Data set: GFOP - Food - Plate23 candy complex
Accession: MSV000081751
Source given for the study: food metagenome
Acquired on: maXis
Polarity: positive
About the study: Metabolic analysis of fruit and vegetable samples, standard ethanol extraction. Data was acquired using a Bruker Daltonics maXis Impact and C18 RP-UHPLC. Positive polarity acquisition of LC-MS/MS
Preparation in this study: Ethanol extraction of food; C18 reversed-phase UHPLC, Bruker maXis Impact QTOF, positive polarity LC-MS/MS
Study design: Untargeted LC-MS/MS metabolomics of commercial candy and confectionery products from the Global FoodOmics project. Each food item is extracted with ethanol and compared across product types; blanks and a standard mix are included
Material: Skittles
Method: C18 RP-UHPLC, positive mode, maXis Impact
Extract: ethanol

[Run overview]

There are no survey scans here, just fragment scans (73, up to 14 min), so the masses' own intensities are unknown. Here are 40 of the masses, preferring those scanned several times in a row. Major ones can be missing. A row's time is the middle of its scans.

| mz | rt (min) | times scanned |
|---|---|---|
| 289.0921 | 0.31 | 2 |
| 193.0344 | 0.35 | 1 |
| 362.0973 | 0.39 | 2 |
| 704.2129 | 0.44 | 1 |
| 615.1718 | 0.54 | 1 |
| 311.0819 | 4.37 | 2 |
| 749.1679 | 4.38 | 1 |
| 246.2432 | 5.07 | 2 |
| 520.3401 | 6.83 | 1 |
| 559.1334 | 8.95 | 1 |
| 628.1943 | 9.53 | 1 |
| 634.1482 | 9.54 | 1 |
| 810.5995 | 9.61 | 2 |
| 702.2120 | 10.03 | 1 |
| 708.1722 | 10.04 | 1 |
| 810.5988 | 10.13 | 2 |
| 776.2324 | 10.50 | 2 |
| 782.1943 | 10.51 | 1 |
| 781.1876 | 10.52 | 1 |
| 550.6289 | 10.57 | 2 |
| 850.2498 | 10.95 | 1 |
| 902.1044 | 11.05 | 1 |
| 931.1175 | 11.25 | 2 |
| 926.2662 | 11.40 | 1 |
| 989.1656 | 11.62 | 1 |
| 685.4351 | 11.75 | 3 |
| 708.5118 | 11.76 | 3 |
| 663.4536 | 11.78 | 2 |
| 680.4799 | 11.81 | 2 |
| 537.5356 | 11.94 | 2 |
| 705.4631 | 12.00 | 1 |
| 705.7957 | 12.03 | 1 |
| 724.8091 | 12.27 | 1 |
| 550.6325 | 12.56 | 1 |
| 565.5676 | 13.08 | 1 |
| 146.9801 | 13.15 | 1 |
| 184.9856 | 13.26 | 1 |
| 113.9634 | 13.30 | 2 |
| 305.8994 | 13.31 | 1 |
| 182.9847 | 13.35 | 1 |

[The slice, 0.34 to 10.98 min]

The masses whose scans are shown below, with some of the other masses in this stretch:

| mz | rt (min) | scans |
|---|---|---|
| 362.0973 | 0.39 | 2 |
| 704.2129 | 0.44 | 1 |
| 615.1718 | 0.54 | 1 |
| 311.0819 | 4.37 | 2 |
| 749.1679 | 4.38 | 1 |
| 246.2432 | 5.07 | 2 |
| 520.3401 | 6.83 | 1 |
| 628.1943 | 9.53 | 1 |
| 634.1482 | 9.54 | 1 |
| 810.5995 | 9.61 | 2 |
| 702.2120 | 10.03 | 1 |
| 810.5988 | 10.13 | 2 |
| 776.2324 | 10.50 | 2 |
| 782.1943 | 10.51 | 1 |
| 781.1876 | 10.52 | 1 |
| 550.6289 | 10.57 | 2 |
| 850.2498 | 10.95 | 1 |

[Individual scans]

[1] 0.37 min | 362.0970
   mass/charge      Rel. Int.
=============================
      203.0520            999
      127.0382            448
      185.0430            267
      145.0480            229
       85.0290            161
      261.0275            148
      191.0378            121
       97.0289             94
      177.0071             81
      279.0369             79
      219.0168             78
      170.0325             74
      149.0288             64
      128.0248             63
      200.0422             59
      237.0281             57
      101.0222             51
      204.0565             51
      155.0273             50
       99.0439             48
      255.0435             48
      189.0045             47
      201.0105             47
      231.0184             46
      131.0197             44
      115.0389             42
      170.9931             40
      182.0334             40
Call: Small ions: 101.0222 C4H5O3+, 97.0289 C5H5O2+, 85.0290 C4H5O2+.

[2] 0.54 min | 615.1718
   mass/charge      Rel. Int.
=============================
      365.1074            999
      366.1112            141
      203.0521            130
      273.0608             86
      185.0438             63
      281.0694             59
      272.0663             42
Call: Ion formula probably C21H36NaO19+. Confidence 0.58.
Candidates for C21H36O19 [M+Na]+, with the chance of each: O=C(O)C1(OCC2OC(OC3C(CO)OC(O)C(O)C3O)C(O)C(O)C2O)CC(O)C(O)C(C(O)C(O)CO)O1, p=0.25; alpha-KDN-(2->3)-Galp-(1->4)-Glcp, O=C(O)C1(OC2C(O)C(CO)OC(OC3C(CO)OC(O)C(O)C3O)C2O)CC(O)C(O)C(C(O)C(O)CO)O1, p=0.07; not listed, p=0.68
Fragment ions: m/z 185.0438 C8H9O5+; m/z 203.0521 C6H12NaO6+; m/z 273.0608 C11H13O8+; m/z 365.1074 C14H21O11+

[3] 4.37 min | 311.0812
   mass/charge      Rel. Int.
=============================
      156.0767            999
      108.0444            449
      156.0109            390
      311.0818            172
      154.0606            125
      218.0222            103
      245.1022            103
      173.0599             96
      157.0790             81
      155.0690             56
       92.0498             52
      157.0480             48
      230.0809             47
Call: [M+H]+ of C12H14N4O4S, probably Sulfadimethoxine, COc1cc(NS(=O)(=O)c2ccc(N)cc2)nc(OC)n1. Confidence 0.79.
Candidates for C12H14N4O4S [M+H]+, with the chance of each: Sulfadimethoxine, COc1cc(NS(=O)(=O)c2ccc(N)cc2)nc(OC)n1, p=0.79; sulphamoprine, COc1cc(OC)nc(NS(=O)(=O)c2ccc(N)cc2)n1, p=0.09; Sulfadoxine, COc1ncnc(NS(=O)(=O)c2ccc(N)cc2)c1OC, p=0.05; not listed, p=0.07
Fragment ions: m/z 92.0498 C6H6N+ from *c1ccc(N)cc1; m/z 108.0444 C6H6NO+; m/z 154.0606 C6H8N3O2+ from *Nc1cc(OC)nc(OC)n1; m/z 155.0690 C8H11O3+; m/z 156.0109 C6H6NO2S+ from *S(=O)(=O)c1ccc(N)cc1; m/z 156.0767 C6H10N3O2+ from *Nc1cc(OC)nc(OC)n1; m/z 218.0222 C6H8N3O4S+ from *S(=O)(=O)Nc1cc(OC)nc(OC)n1; m/z 245.1022 C12H13N4O2+; m/z 311.0818 C12H15N4O4S+ (precursor)

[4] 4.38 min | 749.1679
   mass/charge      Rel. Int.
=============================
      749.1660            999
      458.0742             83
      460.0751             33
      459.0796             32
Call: Ion formula probably C37H37N2O9S3+. Confidence 0.62. Likely class: Benzene and substituted derivatives.
Fragment ions: m/z 458.0742 C19H24NO6S3+; m/z 460.0751 C15H26NO9S3+; m/z 749.1660 C37H37N2O9S3+ (precursor)

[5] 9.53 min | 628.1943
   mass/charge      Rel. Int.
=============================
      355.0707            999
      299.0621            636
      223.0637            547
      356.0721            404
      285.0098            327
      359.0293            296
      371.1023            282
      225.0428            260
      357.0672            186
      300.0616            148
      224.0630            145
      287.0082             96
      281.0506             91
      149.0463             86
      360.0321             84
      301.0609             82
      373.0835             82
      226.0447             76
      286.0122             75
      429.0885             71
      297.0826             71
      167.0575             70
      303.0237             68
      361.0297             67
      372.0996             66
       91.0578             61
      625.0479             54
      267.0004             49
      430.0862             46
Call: Reads as siloxane background ion. Confidence 0.95.

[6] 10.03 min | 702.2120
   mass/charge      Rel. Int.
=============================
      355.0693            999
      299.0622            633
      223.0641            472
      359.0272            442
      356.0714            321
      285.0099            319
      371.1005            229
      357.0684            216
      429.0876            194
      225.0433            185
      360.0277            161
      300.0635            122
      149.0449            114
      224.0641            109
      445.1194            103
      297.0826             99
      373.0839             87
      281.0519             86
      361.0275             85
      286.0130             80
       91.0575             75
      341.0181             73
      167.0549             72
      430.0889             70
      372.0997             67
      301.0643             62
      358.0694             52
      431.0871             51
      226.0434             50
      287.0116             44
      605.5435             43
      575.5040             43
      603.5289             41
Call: Reads as siloxane background ion. Confidence 0.95.

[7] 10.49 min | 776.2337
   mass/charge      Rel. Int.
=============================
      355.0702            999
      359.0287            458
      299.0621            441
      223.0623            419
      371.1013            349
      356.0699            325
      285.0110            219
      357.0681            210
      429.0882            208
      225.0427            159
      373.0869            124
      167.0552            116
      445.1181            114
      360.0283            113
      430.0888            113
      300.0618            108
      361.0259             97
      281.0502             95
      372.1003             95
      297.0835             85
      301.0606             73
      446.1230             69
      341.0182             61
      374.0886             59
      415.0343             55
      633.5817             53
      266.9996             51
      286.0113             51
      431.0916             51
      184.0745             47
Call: Reads as siloxane background ion. Confidence 0.95.

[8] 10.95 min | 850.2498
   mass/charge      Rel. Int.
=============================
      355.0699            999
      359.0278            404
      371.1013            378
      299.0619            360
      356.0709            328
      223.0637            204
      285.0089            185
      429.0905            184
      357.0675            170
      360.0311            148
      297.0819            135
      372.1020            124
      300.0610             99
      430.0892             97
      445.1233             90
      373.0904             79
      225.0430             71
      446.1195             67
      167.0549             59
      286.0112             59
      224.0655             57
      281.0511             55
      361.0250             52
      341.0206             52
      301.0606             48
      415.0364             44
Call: Reads as siloxane background ion. Confidence 0.95.

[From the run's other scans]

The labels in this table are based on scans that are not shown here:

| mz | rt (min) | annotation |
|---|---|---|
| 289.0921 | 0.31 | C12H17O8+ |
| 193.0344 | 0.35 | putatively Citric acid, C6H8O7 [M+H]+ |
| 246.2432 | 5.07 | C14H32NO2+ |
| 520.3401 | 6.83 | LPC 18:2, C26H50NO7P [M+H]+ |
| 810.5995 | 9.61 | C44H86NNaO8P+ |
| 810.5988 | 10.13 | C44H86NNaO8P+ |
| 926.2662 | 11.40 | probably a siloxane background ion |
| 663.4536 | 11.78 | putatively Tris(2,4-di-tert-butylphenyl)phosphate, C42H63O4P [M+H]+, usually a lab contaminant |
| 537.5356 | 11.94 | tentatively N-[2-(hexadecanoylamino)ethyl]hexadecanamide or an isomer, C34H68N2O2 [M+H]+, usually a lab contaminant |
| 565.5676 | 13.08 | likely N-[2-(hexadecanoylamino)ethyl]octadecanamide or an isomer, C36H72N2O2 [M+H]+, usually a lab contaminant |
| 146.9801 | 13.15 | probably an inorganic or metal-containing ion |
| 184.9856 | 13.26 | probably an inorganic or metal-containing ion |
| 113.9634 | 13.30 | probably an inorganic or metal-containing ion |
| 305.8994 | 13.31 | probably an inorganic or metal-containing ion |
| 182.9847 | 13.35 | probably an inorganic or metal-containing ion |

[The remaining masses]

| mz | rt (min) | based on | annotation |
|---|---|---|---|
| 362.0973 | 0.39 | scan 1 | unknown |
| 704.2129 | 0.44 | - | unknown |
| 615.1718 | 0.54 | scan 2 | tentatively C21H36NaO19+ |
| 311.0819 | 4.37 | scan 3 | likely Sulfadimethoxine, C12H14N4O4S [M+H]+, often an added standard |
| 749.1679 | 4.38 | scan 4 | tentatively C37H37N2O9S3+ |
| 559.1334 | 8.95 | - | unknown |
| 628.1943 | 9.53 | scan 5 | probably a siloxane background ion |
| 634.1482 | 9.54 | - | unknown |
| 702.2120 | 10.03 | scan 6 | probably a siloxane background ion |
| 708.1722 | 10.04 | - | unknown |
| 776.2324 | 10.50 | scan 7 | probably a siloxane background ion |
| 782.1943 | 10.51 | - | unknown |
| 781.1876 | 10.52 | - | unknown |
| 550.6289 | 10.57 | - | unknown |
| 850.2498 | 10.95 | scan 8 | probably a siloxane background ion |
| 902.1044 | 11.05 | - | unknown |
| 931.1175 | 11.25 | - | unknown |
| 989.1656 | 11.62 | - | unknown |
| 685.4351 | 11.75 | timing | probably [M+Na]+ of the molecule that gives 663.4536 (putatively Tris(2,4-di-tert-butylphenyl)phosphate), usually a lab contaminant |
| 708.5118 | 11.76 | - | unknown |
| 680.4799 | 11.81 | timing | probably [M+NH4]+ of the molecule that gives 663.4536 (putatively Tris(2,4-di-tert-butylphenyl)phosphate), usually a lab contaminant |
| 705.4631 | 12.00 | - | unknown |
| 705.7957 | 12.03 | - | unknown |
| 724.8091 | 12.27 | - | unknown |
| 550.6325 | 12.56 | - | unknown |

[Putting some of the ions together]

- At 11.78 min, 3 masses probably come from one molecule, putatively Tris(2,4-di-tert-butylphenyl)phosphate (C42H63O4P), usually a lab contaminant: 663.4536 [M+H]+, 685.4351 [M+Na]+ and 680.4799 [M+NH4]+.